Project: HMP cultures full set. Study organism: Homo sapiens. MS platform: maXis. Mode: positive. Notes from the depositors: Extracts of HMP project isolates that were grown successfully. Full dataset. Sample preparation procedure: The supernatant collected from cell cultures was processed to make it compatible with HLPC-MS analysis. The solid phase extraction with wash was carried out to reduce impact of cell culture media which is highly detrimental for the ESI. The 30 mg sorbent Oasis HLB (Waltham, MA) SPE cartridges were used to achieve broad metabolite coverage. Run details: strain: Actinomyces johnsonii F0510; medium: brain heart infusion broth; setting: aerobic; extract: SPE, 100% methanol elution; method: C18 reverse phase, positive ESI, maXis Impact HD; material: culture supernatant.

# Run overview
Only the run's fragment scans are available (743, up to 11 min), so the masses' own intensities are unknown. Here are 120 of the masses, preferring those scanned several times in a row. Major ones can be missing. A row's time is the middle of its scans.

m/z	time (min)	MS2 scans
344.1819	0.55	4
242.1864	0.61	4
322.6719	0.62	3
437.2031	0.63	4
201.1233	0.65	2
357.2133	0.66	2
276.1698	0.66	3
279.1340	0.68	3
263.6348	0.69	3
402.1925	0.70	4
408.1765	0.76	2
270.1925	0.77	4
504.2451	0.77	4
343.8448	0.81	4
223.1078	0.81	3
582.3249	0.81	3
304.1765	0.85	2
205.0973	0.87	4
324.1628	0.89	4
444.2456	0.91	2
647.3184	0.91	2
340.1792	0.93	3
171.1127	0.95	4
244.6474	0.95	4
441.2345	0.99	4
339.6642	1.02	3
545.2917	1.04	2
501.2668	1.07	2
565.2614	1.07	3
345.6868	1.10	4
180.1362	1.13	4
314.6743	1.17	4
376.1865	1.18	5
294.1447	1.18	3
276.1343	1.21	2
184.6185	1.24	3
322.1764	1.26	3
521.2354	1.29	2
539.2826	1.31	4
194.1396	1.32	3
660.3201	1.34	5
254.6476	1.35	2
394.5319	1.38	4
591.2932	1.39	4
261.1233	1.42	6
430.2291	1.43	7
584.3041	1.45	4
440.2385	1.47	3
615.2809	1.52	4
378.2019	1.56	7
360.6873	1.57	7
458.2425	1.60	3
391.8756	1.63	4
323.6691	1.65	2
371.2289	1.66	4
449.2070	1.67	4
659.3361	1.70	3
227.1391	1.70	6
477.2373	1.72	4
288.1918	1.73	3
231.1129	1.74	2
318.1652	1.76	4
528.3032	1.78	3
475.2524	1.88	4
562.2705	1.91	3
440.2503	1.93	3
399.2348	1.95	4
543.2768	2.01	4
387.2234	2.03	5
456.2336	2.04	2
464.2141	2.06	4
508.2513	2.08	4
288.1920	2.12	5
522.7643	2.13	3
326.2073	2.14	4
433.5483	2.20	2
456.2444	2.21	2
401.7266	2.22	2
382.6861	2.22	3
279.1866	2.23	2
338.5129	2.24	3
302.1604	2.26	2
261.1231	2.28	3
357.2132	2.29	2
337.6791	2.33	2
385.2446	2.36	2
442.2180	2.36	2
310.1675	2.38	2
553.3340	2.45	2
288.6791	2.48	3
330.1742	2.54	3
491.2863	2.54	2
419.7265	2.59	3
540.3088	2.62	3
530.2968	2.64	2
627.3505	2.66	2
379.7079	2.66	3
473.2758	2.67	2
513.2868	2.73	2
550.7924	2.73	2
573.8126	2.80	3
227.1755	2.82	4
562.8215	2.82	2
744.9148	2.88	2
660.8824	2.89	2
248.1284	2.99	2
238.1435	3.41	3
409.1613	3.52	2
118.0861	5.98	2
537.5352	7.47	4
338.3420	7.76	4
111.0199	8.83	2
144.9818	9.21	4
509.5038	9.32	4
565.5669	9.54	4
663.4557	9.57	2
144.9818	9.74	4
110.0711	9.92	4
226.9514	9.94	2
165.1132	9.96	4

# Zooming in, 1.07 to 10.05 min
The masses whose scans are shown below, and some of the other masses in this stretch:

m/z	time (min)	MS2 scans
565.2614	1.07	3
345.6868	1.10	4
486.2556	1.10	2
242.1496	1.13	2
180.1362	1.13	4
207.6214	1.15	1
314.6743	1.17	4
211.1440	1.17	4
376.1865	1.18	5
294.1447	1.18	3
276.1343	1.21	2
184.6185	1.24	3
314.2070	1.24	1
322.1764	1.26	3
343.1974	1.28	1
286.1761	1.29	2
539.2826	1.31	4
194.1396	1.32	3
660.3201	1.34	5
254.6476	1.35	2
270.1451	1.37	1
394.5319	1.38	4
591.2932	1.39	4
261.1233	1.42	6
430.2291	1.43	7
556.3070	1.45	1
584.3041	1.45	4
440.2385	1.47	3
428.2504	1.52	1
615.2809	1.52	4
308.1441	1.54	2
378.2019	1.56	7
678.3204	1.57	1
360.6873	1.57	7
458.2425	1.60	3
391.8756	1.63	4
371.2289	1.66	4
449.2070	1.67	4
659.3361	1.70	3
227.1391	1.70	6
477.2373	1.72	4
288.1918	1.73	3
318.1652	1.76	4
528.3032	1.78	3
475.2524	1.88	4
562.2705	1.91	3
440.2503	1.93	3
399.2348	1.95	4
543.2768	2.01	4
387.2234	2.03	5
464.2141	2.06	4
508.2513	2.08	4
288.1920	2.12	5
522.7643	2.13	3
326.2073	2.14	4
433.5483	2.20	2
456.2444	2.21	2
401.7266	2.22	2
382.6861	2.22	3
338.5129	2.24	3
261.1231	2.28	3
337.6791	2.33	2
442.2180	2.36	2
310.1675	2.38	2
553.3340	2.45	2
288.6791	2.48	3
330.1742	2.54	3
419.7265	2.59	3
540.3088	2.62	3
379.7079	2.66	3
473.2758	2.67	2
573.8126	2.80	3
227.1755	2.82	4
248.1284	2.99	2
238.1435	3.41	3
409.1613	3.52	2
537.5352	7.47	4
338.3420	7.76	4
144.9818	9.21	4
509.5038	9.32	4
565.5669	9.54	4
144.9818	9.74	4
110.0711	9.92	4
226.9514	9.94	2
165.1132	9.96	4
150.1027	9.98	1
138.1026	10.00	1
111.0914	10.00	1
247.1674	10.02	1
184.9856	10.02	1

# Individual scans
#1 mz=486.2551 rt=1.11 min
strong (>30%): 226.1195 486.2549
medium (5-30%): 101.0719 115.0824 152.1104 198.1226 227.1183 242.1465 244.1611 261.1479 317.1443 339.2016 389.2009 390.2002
Tentative composition C21H36N5O8+.
Structure candidates for C21H35N5O8 [M+H]+, most likely first:
- CCC(C)C(NC(=O)C(CCC(=O)O)NC(=O)C(CCC(N)=O)NC(=O)C1CCCN1)C(=O)O: 14%
- none of these: 86%
Peaks:
- 101.0719 C4H9N2O+
- 198.1226 C9H16N3O2+
- 227.1183 C14H15N2O+
- 242.1465 C6H20N5O5+
- 261.1479 C16H21O3+
- 317.1443 C12H21N4O6+
- 389.2009 C16H29N4O7+ (C5H7NO lost)
- 486.2549 C21H36N5O8+ precursor

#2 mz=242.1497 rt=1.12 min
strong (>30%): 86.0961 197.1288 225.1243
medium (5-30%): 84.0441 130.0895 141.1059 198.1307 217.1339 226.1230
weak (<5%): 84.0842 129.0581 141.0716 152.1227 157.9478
Tentatively CC(C)CC1NC(=O)C(CCC(N)=O)NC1=O or a related isomer (C11H19N3O3, [M+H]+). Class: Carboxylic acids and derivatives.
Peaks:
- 84.0441 C4H6NO+
- 86.0961 C5H12N+
- 197.1288 C10H17N2O2+ (CH3NO lost)
- 225.1243 C11H17N2O3+ (NH3 lost)

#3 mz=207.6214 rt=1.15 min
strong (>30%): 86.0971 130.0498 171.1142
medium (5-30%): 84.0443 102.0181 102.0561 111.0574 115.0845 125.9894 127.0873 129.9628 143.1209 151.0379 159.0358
No confident formula. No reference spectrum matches.

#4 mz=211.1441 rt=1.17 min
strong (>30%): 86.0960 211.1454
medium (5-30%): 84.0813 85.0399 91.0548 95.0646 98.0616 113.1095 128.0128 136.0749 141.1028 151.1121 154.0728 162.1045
Low-mass fragments fit 151.1121 C10H15O+, 141.1028 C7H13N2O+, 91.0548 C7H7+, 86.0960 C5H12N+, 85.0399 C3H5N2O+, 84.0813 C5H10N+. No confident formula. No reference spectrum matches.

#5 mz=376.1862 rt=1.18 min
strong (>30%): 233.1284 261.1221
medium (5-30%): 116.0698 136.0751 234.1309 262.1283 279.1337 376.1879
Likely Pro-Tyr-Pro, O=C(NC(Cc1ccc(O)cc1)C(=O)N1CCCC1C(=O)O)C1CCCN1 or a close isomer (C19H25N3O5, [M+H]+).
Peaks:
- 116.0698 C5H10NO2+
- 136.0751 C8H10NO+
- 233.1284 C13H17N2O2+
- 261.1221 C14H17N2O3+
- 279.1337 C14H19N2O4+ (C5H7NO lost)
- 376.1879 C19H26N3O5+ precursor

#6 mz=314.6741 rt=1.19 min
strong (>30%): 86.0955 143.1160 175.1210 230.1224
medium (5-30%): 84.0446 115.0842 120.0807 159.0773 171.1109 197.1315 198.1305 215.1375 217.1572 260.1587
Low-mass fragments fit 86.0955 C5H12N+, 84.0446 C4H6NO+. No confident formula. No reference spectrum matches.

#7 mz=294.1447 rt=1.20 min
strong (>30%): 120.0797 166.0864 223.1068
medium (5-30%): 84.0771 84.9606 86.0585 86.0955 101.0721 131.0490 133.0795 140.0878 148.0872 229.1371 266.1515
Likely formula C14H19N3O4 ([M+H]+, ion C14H20N3O4+). Class: Carboxylic acids and derivatives.
Structure candidates for C14H19N3O4 [M+H]+, most likely first:
- Ala-Gly-Phe, CC(N)C(=O)NCC(=O)NC(Cc1ccccc1)C(=O)O: 14%
- NCC(=O)NCCC(=O)NC(Cc1ccccc1)C(=O)O: 9%
- Gln-Phe, NC(=O)CCC(N)C(=O)NC(Cc1ccccc1)C(=O)O: 4%
- CNCC(=O)NCC(=O)NC(Cc1ccccc1)C(=O)O (in silico): 3%
- none of these: 70%
Peaks:
- 86.0955 C5H12N+
- 120.0797 C8H10N+
- 131.0490 C9H7O+
- 148.0872 C8H10N3+
- 166.0864 C9H12NO2+
- 223.1068 C11H15N2O3+ (C3H5NO lost)

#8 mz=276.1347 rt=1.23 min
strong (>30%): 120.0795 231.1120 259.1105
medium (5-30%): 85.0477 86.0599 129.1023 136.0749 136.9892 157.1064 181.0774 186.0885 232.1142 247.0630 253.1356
Likely formula C14H17N3O3 ([M+H]+, ion C14H18N3O3+).
Peaks:
- 86.0599 C4H8NO+
- 120.0795 C8H10N+
- 129.1023 C6H13N2O+
- 136.0749 C8H10NO+
- 231.1120 C13H15N2O2+ (CH3NO lost)

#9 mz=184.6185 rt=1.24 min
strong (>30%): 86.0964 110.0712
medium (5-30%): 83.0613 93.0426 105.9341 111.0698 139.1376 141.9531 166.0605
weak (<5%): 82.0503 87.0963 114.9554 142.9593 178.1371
No confident formula. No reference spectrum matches.

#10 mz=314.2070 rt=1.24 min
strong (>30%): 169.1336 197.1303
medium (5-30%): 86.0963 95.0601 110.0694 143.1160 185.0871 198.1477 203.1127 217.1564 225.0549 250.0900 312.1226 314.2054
Likely formula C15H27N3O4 ([M+H]+, ion C15H28N3O4+).
Structure candidates for C15H27N3O4 [M+H]+, most likely first:
- Pro-Val-Val, CC(C)C(NC(=O)C(NC(=O)C1CCCN1)C(C)C)C(=O)O: 20%
- none of these: 80%
Peaks:
- 86.0963 C5H12N+
- 95.0601 C5H7N2+
- 169.1336 C9H17N2O+
- 198.1477 C11H20NO2+
- 217.1564 C13H19N3+•
- 314.2054 C15H28N3O4+ precursor

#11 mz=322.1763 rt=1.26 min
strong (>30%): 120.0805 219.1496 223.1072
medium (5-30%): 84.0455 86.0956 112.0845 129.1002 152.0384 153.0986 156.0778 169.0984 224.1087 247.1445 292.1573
Likely Val-Phe-Gly, CC(C)C(N)C(=O)NC(Cc1ccccc1)C(=O)NCC(=O)O or a close isomer (C16H23N3O4, [M+H]+). Class: Polypeptides.
Peaks:
- 86.0956 C5H12N+
- 120.0805 C8H10N+
- 219.1496 C13H19N2O+
- 223.1072 C11H15N2O3+ (C5H9NO lost)
- 247.1445 C14H19N2O2+ (C2H5NO2 lost)

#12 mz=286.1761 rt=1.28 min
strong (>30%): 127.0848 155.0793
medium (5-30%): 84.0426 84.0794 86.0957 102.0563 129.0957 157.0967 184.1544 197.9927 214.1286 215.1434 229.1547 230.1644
Low-mass fragments fit 86.0957 C5H12N+, 84.0794 C5H10N+. No confident formula. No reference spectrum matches.

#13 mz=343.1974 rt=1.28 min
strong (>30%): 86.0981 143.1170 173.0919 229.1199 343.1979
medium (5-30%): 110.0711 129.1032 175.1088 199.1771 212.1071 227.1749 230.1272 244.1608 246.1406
Ion formula C15H27N4O5+; adduct and structure open. This scan alone may not settle the call.

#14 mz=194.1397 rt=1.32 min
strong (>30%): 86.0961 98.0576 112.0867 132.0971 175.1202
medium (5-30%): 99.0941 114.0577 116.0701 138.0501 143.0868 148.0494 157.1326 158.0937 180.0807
Tentative composition C8H20NO4+. This scan alone may not settle the call.

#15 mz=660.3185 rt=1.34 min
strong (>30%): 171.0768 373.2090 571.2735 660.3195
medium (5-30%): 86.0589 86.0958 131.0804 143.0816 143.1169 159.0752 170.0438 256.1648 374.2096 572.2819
Tentative composition C27H46N7O12+.
Peaks:
- 86.0589 C4H8NO+
- 86.0958 C5H12N+
- 131.0804 C5H11N2O2+
- 143.0816 C6H11N2O2+
- 143.1169 C7H15N2O+
- 159.0752 C6H11N2O3+
- 170.0438 C7H8NO4+
- 171.0768 C7H11N2O3+
- 256.1648 C12H22N3O3+
- 660.3195 C27H46N7O12+ precursor

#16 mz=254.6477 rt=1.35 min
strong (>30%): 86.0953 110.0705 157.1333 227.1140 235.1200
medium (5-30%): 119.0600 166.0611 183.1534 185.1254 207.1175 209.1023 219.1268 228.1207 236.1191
No confident formula. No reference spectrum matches.

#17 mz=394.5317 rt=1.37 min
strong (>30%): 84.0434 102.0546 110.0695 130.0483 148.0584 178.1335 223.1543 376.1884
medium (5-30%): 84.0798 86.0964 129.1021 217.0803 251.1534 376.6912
Low-mass fragments fit 102.0546 C4H8NO2+, 86.0964 C5H12N+, 84.0798 C5H10N+. No confident formula. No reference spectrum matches.

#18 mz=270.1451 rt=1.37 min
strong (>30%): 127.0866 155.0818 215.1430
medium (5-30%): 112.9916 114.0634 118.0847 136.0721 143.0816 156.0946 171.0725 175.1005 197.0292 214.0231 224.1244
Tentative composition C12H20N3O4+.
Peaks:
- 118.0847 C5H12NO2+
- 127.0866 C6H11N2O+
- 136.0721 C3H10N3O3+
- 143.0816 C6H11N2O2+
- 155.0818 C7H11N2O2+

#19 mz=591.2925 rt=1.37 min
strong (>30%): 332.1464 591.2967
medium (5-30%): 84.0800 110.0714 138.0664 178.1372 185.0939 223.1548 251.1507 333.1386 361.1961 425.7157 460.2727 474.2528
Low-mass fragments fit 84.0800 C5H10N+. No confident formula. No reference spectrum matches.

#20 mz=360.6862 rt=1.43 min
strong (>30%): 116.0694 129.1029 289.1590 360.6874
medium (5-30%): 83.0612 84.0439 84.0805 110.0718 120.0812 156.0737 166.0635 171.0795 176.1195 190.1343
Low-mass fragments fit 129.1029 C6H13N2O+, 120.0812 C8H10N+, 116.0694 C5H10NO2+, 84.0805 C5H10N+, 84.0439 C4H6NO+, 83.0612 C4H7N2+. No confident formula. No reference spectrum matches.

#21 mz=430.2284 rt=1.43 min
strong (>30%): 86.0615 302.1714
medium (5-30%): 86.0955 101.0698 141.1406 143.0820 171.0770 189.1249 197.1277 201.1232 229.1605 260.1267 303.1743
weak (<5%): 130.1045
Likely formula C18H31N5O7 ([M+H]+, ion C18H32N5O7+). Class: Carboxylic acids and derivatives. This scan alone may not settle the call.
Structure candidates for C18H31N5O7 [M+H]+, most likely first:
- CC(C)CC(NC(=O)CN)C(=O)N1CC(O)CC1C(=O)NCC(=O)NC(C)C(=O)O (in silico): 8%
- CCC(C)C(NC(=O)CN)C(=O)N1CC(O)CC1C(=O)NCC(=O)NC(C)C(=O)O (in silico): 3%
- none of these: 89%
Peaks:
- 86.0955 C5H12N+
- 101.0698 C4H9N2O+
- 143.0820 C6H11N2O2+
- 171.0770 C7H11N2O3+
- 197.1277 C10H17N2O2+
- 201.1232 C9H17N2O3+
- 260.1267 C15H18NO3+
- 302.1714 C13H24N3O5+

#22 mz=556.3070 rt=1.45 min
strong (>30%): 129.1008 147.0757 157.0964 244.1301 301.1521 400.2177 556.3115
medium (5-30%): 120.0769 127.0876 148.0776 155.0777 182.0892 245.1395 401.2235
Likely formula C24H41N7O8 ([M+H]+, ion C24H42N7O8+). This scan alone may not settle the call.
Peaks:
- 120.0769 C3H10N3O2+
- 147.0757 C5H11N2O3+
- 157.0964 C7H13N2O2+
- 400.2177 C17H30N5O6+
- 556.3115 C24H42N7O8+ precursor

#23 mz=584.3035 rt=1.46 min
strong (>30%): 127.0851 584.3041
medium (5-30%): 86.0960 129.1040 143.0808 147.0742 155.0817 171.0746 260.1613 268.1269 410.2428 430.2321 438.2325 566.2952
Likely formula C25H41N7O9 ([M+H]+, ion C25H42N7O9+). This scan alone may not settle the call.
Peaks:
- 86.0960 C5H12N+
- 143.0808 C6H11N2O2+
- 155.0817 C7H11N2O2+
- 430.2321 C23H32N3O5+
- 566.2952 C25H40N7O8+ (H2O lost)
- 584.3041 C25H42N7O9+ precursor

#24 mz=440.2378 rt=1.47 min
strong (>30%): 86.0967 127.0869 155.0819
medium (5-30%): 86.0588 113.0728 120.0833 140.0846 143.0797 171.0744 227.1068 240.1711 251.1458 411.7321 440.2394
Low-mass fragments fit 127.0869 C6H11N2O+, 86.0967 C5H12N+, 86.0588 C4H8NO+. No confident formula. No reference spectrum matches.

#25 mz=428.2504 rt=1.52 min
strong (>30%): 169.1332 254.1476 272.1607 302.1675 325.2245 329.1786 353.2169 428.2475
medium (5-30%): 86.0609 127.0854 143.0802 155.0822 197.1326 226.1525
Tentatively CC(C)C(N)C(=O)N1CCCC1C(=O)NCC(=O)NC(C(=O)NCC(=O)O)C(C)C or a related isomer (C19H33N5O6, [M+H]+). Class: Polypeptides.
Structure candidates for C19H33N5O6 [M+H]+, most likely first:
- CC(C)C(N)C(=O)N1CCCC1C(=O)NCC(=O)NC(C(=O)NCC(=O)O)C(C)C: 18%
- CC(C)C(N)C(=O)NCC(=O)N1CCCC1C(=O)NC(C(=O)NCC(=O)O)C(C)C (in silico): 6%
- none of these: 76%
Peaks:
- 86.0609 C4H8NO+
- 127.0854 C6H11N2O+
- 143.0802 C6H11N2O2+
- 155.0822 C7H11N2O2+
- 169.1332 C9H17N2O+
- 197.1326 C15H17+
- 254.1476 C12H20N3O3+
- 272.1607 C12H22N3O4+
- 329.1786 C14H25N4O5+ (C5H9NO lost)
- 353.2169 C17H29N4O4+ (C2H5NO2 lost)
- 428.2475 C19H34N5O6+ precursor

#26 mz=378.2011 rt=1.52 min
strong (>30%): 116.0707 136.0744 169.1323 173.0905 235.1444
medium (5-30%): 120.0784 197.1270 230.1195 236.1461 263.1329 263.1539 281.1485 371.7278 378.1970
Tentatively Tyr-Val-Pro, CC(C)C(NC(=O)C(N)Cc1ccc(O)cc1)C(=O)N1CCCC1C(=O)O or a related isomer (C19H27N3O5, [M+H]+). Class: Carboxylic acids and derivatives.
Peaks:
- 116.0707 C5H10NO2+
- 136.0744 C8H10NO+
- 169.1323 C9H17N2O+
- 173.0905 C7H13N2O3+
- 197.1270 C10H17N2O2+
- 235.1444 C13H19N2O2+
- 263.1539 C18H19N2+
- 281.1485 C14H21N2O4+ (C5H7NO lost)
- 378.1970 C19H28N3O5+ precursor

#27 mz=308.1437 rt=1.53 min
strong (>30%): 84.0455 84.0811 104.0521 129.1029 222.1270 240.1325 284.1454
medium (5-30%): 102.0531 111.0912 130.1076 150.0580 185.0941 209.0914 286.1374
Low-mass fragments fit 129.1029 C6H13N2O+, 111.0912 C6H11N2+, 84.0811 C5H10N+. No confident formula. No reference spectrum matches.

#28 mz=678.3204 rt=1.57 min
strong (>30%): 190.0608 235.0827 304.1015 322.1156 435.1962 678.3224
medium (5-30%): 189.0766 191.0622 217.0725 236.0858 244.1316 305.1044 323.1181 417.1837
Tentative composition C29H44N9O10+.
Peaks:
- 190.0608 C9H8N3O2+
- 235.0827 C10H11N4O3+
- 678.3224 C29H44N9O10+ precursor

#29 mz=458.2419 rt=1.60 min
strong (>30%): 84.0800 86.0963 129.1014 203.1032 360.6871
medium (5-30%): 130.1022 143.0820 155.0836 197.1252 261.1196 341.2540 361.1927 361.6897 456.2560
Low-mass fragments fit 86.0963 C5H12N+, 84.0800 C5H10N+. No confident formula. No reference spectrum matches.

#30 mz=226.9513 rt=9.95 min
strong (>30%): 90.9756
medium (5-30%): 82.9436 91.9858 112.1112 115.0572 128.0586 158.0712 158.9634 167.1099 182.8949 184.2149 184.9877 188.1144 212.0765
Reads as salt cluster ion. This scan alone may not settle the call.

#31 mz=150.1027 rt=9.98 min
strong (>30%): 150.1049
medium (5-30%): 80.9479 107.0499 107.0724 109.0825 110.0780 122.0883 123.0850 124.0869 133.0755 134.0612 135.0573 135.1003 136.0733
Losses from the precursor: NH3 to 133.0755. Low-mass fragments fit 133.0755 C8H9N2+, 107.0499 C7H7O+. No confident formula. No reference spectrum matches.

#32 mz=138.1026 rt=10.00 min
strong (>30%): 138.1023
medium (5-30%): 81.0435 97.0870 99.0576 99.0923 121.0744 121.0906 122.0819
Likely formula C7H11N3 ([M+H]+, ion C7H12N3+).

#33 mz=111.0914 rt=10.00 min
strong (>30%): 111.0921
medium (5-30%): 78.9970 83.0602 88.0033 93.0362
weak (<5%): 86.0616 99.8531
Ion formula C6H11N2+; adduct and structure open. This scan alone may not settle the call.

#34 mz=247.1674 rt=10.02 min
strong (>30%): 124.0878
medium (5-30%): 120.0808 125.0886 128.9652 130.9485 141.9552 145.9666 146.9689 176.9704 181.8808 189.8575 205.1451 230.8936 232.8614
Ion formula C12H19N6+; adduct and structure open. This scan alone may not settle the call.
Peaks:
- 120.0808 C8H10N+
- 124.0878 C6H10N3+
- 205.1451 C11H17N4+ (CH2N2 lost)

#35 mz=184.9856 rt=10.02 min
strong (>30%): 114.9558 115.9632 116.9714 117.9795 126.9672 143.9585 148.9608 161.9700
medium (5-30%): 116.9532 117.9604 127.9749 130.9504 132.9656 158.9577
Reads as inorganic or metal-containing ion.

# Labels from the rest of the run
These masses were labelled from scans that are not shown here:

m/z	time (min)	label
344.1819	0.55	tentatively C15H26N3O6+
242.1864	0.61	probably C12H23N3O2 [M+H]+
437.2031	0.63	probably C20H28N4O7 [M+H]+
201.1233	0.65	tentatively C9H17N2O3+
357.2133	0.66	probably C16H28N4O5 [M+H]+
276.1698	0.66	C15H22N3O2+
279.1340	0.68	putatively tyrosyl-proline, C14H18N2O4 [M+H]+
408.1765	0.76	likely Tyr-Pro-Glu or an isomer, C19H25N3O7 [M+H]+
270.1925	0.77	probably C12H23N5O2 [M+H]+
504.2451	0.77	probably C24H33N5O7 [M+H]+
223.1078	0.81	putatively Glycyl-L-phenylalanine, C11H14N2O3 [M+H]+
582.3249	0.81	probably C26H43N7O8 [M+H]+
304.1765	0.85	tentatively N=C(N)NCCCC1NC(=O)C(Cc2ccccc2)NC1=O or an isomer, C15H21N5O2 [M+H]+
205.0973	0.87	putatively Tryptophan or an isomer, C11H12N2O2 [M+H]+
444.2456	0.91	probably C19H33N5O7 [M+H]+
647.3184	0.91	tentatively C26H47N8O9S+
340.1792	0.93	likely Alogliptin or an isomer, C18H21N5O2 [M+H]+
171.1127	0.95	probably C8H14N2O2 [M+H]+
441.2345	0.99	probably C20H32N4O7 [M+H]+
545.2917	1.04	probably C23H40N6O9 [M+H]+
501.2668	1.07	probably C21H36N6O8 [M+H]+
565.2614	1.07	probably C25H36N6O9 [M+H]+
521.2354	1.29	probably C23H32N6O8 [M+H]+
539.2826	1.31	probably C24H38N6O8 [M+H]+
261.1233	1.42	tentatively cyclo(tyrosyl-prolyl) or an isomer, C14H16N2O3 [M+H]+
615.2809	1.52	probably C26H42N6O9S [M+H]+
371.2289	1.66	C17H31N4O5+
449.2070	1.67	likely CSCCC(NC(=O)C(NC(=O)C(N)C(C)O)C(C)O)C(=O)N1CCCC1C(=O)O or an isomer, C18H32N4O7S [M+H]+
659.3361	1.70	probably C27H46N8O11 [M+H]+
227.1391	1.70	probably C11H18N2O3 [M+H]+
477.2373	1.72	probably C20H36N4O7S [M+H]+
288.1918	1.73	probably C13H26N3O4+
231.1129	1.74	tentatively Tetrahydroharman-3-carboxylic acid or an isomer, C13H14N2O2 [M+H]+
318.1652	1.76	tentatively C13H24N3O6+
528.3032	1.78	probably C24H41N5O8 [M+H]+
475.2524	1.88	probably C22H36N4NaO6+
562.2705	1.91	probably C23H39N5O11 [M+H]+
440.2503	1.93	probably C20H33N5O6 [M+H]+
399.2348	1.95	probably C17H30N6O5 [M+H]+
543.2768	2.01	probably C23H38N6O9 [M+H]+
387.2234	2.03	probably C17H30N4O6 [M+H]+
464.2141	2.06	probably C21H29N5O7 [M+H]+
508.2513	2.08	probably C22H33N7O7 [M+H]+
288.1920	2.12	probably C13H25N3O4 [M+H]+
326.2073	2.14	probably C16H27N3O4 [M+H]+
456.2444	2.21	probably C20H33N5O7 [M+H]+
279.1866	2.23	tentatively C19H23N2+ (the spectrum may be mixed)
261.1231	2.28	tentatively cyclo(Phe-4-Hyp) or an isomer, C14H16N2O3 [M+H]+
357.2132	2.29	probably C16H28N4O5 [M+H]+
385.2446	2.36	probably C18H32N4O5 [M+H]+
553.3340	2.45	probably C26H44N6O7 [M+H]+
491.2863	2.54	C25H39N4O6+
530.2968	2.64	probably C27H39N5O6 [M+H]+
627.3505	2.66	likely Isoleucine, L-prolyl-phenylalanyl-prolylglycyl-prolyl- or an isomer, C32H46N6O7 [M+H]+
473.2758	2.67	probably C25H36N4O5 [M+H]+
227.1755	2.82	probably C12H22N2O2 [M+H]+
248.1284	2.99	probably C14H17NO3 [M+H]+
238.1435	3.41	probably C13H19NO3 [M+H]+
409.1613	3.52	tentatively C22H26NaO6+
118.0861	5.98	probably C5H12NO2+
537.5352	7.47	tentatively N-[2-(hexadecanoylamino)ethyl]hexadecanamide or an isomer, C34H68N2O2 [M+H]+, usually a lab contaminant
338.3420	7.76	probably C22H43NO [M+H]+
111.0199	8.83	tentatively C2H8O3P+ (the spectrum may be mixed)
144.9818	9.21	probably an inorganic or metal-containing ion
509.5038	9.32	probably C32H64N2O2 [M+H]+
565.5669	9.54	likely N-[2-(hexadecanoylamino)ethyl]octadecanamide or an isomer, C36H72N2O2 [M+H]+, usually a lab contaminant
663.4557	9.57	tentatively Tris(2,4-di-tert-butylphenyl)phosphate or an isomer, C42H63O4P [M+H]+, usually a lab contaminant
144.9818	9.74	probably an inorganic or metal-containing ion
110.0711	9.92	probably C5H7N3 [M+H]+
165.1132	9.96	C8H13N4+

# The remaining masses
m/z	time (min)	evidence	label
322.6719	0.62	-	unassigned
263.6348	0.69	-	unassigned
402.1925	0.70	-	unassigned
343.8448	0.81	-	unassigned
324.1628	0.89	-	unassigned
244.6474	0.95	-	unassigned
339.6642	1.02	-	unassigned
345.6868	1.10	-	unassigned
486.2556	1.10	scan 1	tentatively C21H36N5O8+
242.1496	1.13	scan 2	tentatively CC(C)CC1NC(=O)C(CCC(N)=O)NC1=O or an isomer, C11H19N3O3 [M+H]+
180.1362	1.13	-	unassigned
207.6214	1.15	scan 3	unassigned
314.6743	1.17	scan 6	unassigned
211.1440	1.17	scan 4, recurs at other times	unassigned (perhaps background, or a peak's tail)
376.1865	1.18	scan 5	likely Pro-Tyr-Pro or an isomer, C19H25N3O5 [M+H]+
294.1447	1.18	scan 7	probably C14H19N3O4 [M+H]+
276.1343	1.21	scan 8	probably C14H17N3O3 [M+H]+
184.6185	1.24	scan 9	unassigned
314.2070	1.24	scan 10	probably C15H27N3O4 [M+H]+
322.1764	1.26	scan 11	likely Val-Phe-Gly or an isomer, C16H23N3O4 [M+H]+
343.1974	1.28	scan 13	probably C15H27N4O5+
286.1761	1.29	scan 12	unassigned
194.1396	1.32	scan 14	tentatively C8H20NO4+
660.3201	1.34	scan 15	tentatively C27H46N7O12+
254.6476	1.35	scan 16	unassigned
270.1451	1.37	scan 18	tentatively C12H20N3O4+
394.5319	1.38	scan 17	unassigned
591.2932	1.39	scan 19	unassigned
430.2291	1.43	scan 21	probably C18H31N5O7 [M+H]+
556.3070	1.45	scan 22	probably C24H41N7O8 [M+H]+
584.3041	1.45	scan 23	probably C25H41N7O9 [M+H]+
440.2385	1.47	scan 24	unassigned
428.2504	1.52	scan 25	tentatively CC(C)C(N)C(=O)N1CCCC1C(=O)NCC(=O)NC(C(=O)NCC(=O)O)C(C)C or an isomer, C19H33N5O6 [M+H]+
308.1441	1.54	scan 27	unassigned
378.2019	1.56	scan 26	tentatively Tyr-Val-Pro or an isomer, C19H27N3O5 [M+H]+
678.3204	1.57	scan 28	tentatively C29H44N9O10+
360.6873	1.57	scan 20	unassigned
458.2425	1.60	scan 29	unassigned
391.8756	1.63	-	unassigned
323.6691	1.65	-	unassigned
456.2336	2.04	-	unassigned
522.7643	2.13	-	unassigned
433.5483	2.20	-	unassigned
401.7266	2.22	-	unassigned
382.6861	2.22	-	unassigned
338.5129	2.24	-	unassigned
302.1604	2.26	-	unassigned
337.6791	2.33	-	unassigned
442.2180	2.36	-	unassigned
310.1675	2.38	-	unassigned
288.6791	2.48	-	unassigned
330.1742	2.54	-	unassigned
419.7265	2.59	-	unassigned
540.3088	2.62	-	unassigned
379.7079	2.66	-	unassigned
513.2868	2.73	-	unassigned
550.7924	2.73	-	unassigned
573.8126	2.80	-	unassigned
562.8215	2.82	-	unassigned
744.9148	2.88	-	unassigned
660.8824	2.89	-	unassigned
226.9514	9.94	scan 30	probably a salt cluster ion
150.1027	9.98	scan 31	unassigned
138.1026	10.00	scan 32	probably C7H11N3 [M+H]+
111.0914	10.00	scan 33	probably C6H11N2+
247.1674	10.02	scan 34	probably C12H19N6+
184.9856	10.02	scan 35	probably an inorganic or metal-containing ion